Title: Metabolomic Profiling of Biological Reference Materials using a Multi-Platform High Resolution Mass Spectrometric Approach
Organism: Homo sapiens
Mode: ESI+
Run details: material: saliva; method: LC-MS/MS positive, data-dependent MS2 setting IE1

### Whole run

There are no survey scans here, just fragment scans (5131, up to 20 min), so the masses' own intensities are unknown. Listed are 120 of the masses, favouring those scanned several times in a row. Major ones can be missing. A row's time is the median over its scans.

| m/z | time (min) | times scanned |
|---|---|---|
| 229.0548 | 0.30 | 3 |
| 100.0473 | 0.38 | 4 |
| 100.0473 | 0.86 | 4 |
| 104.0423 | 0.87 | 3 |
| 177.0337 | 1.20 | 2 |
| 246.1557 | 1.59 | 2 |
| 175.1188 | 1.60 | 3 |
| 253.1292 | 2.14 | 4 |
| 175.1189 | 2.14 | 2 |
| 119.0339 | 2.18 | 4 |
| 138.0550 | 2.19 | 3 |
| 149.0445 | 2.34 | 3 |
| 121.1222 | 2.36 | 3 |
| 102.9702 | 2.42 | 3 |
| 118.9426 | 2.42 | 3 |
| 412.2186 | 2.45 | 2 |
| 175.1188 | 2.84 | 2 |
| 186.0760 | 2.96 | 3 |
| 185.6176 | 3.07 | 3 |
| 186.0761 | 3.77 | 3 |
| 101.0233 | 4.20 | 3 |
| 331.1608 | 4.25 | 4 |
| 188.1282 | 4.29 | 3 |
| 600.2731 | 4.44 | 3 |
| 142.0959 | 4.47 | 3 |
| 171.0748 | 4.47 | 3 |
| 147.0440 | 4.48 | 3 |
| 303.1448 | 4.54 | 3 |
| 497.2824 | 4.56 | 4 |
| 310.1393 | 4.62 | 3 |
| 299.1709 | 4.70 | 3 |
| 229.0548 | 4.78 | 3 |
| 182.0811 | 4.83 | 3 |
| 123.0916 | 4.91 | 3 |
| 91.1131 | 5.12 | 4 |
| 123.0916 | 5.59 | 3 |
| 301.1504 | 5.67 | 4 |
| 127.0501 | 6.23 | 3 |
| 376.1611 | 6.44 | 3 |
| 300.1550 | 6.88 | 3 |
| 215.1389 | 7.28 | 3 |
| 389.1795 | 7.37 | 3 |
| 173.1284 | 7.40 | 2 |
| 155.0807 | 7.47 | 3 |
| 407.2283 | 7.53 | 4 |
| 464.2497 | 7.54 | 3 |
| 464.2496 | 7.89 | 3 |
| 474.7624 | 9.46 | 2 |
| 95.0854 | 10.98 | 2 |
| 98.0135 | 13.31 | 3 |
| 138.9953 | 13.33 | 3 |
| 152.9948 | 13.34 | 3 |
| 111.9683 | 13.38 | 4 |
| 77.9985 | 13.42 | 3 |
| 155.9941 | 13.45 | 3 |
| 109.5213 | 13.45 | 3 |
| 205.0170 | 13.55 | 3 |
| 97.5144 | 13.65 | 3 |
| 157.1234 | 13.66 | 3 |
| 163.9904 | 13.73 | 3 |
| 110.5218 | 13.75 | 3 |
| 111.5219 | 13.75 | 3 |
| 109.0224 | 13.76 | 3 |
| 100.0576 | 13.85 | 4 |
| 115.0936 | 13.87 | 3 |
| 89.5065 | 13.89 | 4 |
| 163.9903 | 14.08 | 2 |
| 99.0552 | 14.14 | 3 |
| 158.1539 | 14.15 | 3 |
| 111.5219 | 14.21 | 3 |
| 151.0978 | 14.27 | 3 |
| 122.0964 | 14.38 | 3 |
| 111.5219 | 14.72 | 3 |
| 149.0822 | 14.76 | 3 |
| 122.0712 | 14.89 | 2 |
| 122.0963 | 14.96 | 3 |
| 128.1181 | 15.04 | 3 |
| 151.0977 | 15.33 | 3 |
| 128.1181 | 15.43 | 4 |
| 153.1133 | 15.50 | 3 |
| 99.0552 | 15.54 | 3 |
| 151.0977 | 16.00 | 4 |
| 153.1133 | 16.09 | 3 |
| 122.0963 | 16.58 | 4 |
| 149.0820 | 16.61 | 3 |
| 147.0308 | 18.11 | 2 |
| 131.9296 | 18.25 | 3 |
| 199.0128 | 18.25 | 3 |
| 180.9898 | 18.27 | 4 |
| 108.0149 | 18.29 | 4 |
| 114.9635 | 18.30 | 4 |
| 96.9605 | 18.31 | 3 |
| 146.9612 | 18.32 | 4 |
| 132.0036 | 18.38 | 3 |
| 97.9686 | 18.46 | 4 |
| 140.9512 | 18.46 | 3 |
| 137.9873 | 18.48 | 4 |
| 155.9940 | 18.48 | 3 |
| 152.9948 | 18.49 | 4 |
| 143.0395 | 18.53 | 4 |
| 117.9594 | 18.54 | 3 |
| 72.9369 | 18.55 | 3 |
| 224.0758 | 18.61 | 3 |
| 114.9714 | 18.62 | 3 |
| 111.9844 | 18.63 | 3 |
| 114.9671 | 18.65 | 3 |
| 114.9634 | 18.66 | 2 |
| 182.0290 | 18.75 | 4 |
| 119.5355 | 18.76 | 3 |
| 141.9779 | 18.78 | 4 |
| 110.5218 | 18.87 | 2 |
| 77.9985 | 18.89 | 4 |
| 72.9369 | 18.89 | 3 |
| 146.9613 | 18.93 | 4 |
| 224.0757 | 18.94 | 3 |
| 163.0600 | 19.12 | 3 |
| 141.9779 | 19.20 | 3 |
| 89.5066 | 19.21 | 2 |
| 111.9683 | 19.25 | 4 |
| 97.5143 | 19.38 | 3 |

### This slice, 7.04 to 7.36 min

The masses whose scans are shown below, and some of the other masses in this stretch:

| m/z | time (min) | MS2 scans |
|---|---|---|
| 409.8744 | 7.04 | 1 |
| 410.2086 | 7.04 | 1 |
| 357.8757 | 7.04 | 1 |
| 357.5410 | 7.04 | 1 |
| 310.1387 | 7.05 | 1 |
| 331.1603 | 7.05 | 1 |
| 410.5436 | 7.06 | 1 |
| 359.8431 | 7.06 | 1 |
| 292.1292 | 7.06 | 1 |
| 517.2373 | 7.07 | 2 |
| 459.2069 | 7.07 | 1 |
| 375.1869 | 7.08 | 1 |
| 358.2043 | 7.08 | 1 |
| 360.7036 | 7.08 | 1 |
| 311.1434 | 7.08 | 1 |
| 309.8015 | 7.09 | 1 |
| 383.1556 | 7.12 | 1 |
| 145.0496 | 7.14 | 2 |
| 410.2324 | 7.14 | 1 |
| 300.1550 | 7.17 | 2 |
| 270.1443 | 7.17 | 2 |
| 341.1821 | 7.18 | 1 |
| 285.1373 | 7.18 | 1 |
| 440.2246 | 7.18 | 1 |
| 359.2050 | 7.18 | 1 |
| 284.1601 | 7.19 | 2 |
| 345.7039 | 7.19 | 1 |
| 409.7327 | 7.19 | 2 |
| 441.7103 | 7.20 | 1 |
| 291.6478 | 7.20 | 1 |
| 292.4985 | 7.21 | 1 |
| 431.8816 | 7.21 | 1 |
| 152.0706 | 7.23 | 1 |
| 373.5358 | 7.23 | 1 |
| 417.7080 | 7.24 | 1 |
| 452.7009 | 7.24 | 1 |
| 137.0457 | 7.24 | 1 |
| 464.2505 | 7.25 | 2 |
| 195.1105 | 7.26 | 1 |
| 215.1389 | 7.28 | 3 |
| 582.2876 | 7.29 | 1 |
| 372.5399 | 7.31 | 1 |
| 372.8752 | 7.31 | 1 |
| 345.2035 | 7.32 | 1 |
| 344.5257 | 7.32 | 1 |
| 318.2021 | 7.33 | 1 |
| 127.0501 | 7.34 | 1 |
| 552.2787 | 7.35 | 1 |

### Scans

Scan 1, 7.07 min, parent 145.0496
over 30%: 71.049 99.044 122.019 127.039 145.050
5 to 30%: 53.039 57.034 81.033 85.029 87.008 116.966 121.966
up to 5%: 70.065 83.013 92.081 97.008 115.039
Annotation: The ion is C6H9O4+.
Assigned peaks:
53.039: C4H5+
57.034: C3H5O+
71.049: C4H7O+
81.033: C5H5O+
83.013: C4H3O2+
85.029: C4H5O2+
87.008: C3H3O3+
99.044: C5H7O2+
127.039: C6H7O3+
145.050: C6H9O4+ (precursor)

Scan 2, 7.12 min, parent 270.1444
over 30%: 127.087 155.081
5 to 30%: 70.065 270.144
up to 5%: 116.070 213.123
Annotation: The ion is C12H20N3O4+.
Assigned peaks:
70.065: C4H8N+
127.087: C6H11N2O+
155.081: C7H11N2O2+
213.123: C10H17N2O3+
270.144: C12H20N3O4+ (precursor)

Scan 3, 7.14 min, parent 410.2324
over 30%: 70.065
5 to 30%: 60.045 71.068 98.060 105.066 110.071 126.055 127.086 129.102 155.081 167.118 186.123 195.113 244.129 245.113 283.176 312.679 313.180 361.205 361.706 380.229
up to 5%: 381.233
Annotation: Best ion formula, uncertain: C25H32NO4+.
Assigned peaks:
60.045: C2H6NO+
70.065: C4H8N+
98.060: C5H8NO+
126.055: C6H8NO2+
313.180: C20H25O3+

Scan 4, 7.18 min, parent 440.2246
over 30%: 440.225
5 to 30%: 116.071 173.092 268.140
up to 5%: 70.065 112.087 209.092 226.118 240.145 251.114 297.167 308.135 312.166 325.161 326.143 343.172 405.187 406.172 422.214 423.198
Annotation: C18H30N7O6+; most likely C18H29N7O6 as [M+H]+. No structure assigned.
Candidates for C18H29N7O6 [M+H]+, with the chance of each:
N=C(N)NCCCC(NC(=O)C1CCC(=O)N1)C(=O)NCC(=O)N1CCCC1C(=O)O (in silico), p=0.21
none of these, p=0.79
Assigned peaks:
70.065: C4H8N+
112.087: C5H10N3+
116.071: C5H10NO2+
173.092: C7H13N2O3+
209.092: C10H13N2O3+
226.118: C10H16N3O3+
251.114: C11H15N4O3+
268.140: C11H18N5O3+
297.167: C12H21N6O3+
308.135: C13H18N5O4+
312.166: C13H22N5O4+
325.161: C13H21N6O4+
343.172: C13H23N6O5+
405.187: C18H25N6O5+
422.214: C18H28N7O5+
440.225: C18H30N7O6+ (precursor)

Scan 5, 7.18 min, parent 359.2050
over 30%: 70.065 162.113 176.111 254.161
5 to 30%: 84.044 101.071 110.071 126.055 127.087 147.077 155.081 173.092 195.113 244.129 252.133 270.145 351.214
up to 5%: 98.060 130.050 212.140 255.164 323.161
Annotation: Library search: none. No formula scored well. Fragments with one fitting formula: 173.092 C7H13N2O3+, 162.113 C7H16NO3+, 155.081 C7H11N2O2+, 147.077 C5H11N2O3+, 127.087 C6H11N2O+, 126.055 C6H8NO2+, 110.071 C5H8N3+, 101.071 C4H9N2O+, 84.044 C4H6NO+, 70.065 C4H8N+. Possible markers: 84.044 (glutamate or glutamine fragment), 70.065 (proline immonium).

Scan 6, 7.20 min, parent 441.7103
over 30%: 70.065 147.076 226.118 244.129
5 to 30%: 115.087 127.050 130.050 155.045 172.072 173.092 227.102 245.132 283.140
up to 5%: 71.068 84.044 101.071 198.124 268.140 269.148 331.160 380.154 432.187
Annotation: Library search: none. No formula scored well. Fragments with one fitting formula: 173.092 C7H13N2O3+, 172.072 C6H10N3O3+, 155.045 C6H7N2O3+, 147.076 C5H11N2O3+, 130.050 C5H8NO3+, 127.050 C5H7N2O2+, 115.087 C5H11N2O+, 70.065 C4H8N+. Possible markers: 70.065 (proline immonium).

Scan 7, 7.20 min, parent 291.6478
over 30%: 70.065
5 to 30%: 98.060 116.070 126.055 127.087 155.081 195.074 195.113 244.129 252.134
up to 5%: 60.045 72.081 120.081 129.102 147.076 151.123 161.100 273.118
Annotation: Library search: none. No formula scored well. Fragments with one fitting formula: 70.065 C4H8N+. Possible markers: 70.065 (proline immonium).

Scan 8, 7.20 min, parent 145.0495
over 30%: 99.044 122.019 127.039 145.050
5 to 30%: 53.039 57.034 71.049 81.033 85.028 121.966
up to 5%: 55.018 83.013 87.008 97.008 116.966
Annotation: The ion is C6H9O4+.
Assigned peaks:
53.039: C4H5+
57.034: C3H5O+
71.049: C4H7O+
81.033: C5H5O+
83.013: C4H3O2+
85.028: C4H5O2+
87.008: C3H3O3+
99.044: C5H7O2+
127.039: C6H7O3+
145.050: C6H9O4+ (precursor)

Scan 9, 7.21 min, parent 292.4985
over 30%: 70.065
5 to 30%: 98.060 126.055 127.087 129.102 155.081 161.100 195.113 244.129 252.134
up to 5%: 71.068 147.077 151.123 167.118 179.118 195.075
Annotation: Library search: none. No formula scored well. Fragments with one fitting formula: 70.065 C4H8N+. Possible markers: 70.065 (proline immonium).

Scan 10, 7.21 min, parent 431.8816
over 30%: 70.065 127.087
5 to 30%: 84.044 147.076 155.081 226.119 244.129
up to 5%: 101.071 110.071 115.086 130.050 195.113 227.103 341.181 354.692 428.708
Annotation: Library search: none. No formula scored well. Fragments with one fitting formula: 155.081 C7H11N2O2+, 147.076 C5H11N2O3+, 127.087 C6H11N2O+, 84.044 C4H6NO+, 70.065 C4H8N+. Possible markers: 70.065 (proline immonium).

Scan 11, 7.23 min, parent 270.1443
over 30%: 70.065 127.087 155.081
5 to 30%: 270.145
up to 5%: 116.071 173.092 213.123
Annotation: The ion is C12H20N3O4+.
Assigned peaks:
70.065: C4H8N+
116.071: C5H10NO2+
127.087: C6H11N2O+
155.081: C7H11N2O2+
173.092: C7H13N2O3+
213.123: C10H17N2O3+
270.145: C12H20N3O4+ (precursor)

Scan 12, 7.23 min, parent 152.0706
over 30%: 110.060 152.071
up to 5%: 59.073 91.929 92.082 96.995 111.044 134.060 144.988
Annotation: The ion is C8H10NO2+.
Assigned peaks:
110.060: C6H8NO+
134.060: C8H8NO+
152.071: C8H10NO2+ (precursor)

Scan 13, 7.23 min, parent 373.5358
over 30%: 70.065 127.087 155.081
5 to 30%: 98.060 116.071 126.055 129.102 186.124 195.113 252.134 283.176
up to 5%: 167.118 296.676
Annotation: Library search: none. No formula scored well. Fragments with one fitting formula: 155.081 C7H11N2O2+, 129.102 C6H13N2O+, 127.087 C6H11N2O+, 126.055 C6H8NO2+, 116.071 C5H10NO2+, 98.060 C5H8NO+, 70.065 C4H8N+. Possible markers: 70.065 (proline immonium).

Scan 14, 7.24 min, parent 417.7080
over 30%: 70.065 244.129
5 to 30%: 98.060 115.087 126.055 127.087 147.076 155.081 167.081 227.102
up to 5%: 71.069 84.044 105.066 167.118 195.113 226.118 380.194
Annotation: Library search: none. No formula scored well. Fragments with one fitting formula: 167.081 C8H11N2O2+, 155.081 C7H11N2O2+, 147.076 C5H11N2O3+, 127.087 C6H11N2O+, 126.055 C6H8NO2+, 115.087 C5H11N2O+, 98.060 C5H8NO+, 70.065 C4H8N+. Possible markers: 70.065 (proline immonium).

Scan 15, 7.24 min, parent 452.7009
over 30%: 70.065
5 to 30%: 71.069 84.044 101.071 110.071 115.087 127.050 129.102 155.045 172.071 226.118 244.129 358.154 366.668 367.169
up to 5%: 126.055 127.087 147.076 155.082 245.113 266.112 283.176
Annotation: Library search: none. No formula scored well. Fragments with one fitting formula: 172.071 C6H10N3O3+, 155.045 C6H7N2O3+, 129.102 C6H13N2O+, 127.050 C5H7N2O2+, 115.087 C5H11N2O+, 110.071 C5H8N3+, 101.071 C4H9N2O+, 84.044 C4H6NO+, 70.065 C4H8N+. Possible markers: 70.065 (proline immonium).

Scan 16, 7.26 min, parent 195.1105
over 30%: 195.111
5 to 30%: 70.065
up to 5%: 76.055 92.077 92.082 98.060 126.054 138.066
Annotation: C8H16N2NaO2+; most likely C8H16N2O2 as [M+Na]+. No structure assigned. This ion alone may not settle the call.
Assigned peaks:
70.065: C4H8N+
98.060: C5H8NO+
126.054: C6H8NO2+
195.111: C8H16N2NaO2+ (precursor)

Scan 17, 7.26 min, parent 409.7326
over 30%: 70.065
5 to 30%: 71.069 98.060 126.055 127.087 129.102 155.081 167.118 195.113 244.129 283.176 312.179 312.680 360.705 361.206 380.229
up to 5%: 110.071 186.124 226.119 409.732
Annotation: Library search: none. No formula scored well. Fragments with one fitting formula: 167.118 C9H15N2O+, 155.081 C7H11N2O2+, 129.102 C6H13N2O+, 127.087 C6H11N2O+, 126.055 C6H8NO2+, 98.060 C5H8NO+, 70.065 C4H8N+. Possible markers: 70.065 (proline immonium).

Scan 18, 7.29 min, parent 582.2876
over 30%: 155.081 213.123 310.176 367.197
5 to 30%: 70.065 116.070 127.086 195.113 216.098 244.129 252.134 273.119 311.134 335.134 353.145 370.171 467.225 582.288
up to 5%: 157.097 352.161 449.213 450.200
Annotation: C25H40N7O9+; most likely C25H39N7O9 as [M+H]+. No structure assigned.
Candidates for C25H39N7O9 [M+H]+, with the chance of each:
NC(=O)CCC(NC(=O)C(N)CO)C(=O)NCC(=O)N1CCCC1C(=O)N1CCCC1C(=O)N1CCCC1C(=O)O (in silico), p=0.21
none of these, p=0.79
Assigned peaks:
70.065: C4H8N+
116.070: C5H10NO2+
127.086: C6H11N2O+
155.081: C7H11N2O2+
157.097: C7H13N2O2+
195.113: C10H15N2O2+
213.123: C10H17N2O3+
216.098: C8H14N3O4+
244.129: C10H18N3O4+
252.134: C12H18N3O3+
273.119: C10H17N4O5+
310.176: C15H24N3O4+
353.145: C15H21N4O6+
370.171: C15H24N5O6+
449.213: C20H29N6O6+
467.225: C20H31N6O7+
582.288: C25H40N7O9+ (precursor)

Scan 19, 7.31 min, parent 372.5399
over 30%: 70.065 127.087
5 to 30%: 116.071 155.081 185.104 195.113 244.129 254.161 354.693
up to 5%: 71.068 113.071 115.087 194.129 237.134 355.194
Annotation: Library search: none. No formula scored well. Fragments with one fitting formula: 155.081 C7H11N2O2+, 127.087 C6H11N2O+, 116.071 C5H10NO2+, 70.065 C4H8N+. Possible markers: 70.065 (proline immonium).

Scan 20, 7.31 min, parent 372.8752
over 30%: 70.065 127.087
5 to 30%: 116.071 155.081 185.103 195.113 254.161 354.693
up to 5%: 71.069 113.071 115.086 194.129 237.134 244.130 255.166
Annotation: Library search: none. No formula scored well. Fragments with one fitting formula: 155.081 C7H11N2O2+, 127.087 C6H11N2O+, 116.071 C5H10NO2+, 70.065 C4H8N+. Possible markers: 70.065 (proline immonium).

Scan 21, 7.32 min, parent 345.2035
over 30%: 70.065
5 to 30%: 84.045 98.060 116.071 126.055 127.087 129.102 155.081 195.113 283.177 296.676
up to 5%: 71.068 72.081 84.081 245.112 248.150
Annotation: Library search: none. No formula scored well. Fragments with one fitting formula: 155.081 C7H11N2O2+, 129.102 C6H13N2O+, 127.087 C6H11N2O+, 126.055 C6H8NO2+, 116.071 C5H10NO2+, 98.060 C5H8NO+, 84.045 C4H6NO+, 70.065 C4H8N+. Possible markers: 70.065 (proline immonium).

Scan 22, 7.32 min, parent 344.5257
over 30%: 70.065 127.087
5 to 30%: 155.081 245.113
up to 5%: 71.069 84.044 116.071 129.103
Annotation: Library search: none. No formula scored well. Fragments with one fitting formula: 127.087 C6H11N2O+, 70.065 C4H8N+. Possible markers: 70.065 (proline immonium).

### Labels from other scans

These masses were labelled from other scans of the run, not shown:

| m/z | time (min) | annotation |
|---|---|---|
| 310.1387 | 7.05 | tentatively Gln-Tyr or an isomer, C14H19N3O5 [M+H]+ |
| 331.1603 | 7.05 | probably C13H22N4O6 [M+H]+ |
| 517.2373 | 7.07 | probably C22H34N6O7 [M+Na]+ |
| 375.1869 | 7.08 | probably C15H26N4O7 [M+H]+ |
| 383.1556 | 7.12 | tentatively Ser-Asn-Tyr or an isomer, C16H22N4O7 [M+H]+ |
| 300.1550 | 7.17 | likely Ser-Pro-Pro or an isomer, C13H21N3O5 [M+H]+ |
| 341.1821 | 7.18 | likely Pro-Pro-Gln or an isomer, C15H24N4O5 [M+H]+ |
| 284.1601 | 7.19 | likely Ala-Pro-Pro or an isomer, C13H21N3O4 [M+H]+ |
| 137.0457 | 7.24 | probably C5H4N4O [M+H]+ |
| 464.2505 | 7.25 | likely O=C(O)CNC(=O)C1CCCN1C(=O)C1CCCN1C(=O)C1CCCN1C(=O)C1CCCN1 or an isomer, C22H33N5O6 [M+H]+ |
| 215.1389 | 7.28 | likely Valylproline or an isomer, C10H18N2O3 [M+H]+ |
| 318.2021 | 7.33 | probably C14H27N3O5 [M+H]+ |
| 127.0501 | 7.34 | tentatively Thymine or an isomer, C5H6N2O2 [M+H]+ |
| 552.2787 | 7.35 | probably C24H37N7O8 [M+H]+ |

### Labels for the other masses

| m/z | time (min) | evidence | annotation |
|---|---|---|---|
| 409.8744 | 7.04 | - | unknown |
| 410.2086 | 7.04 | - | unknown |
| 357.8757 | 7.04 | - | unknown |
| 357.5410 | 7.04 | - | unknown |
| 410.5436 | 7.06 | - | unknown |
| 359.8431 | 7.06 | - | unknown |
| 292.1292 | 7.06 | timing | probably [M+H-H2O]+ of the molecule that gives 310.1387 (tentatively Gln-Tyr or an isomer) |
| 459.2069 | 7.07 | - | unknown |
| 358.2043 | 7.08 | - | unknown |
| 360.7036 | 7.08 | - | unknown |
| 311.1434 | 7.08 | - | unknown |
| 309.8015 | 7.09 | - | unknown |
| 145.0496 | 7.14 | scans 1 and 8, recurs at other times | C6H9O4+ (perhaps background, or a peak's tail) |
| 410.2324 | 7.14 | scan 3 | tentatively C25H32NO4+ |
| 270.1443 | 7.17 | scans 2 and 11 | C12H20N3O4+ |
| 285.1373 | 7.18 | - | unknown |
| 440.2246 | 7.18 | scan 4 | probably C18H29N7O6 [M+H]+ |
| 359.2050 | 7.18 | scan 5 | unknown |
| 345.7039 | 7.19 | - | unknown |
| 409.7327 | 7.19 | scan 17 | unknown |
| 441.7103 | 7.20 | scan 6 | unknown |
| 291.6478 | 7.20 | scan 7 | unknown |
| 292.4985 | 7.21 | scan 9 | unknown |
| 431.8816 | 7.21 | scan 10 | unknown |
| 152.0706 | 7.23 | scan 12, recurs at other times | C8H10NO2+ (perhaps background, or a peak's tail) |
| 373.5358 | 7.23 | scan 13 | unknown |
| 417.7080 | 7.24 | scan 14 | unknown |
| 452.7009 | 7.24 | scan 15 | unknown |
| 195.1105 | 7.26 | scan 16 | probably C8H16N2O2 [M+Na]+ |
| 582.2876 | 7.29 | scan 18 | probably C25H39N7O9 [M+H]+ |
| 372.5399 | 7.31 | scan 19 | unknown |
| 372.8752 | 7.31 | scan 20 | unknown |
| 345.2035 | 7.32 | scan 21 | unknown |
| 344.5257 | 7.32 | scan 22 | unknown |

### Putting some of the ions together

- At 7.05 min, 2 masses probably come from one molecule, tentatively Gln-Tyr or an isomer (C14H19N3O5): 310.1387 [M+H]+ and 292.1292 [M+H-H2O]+.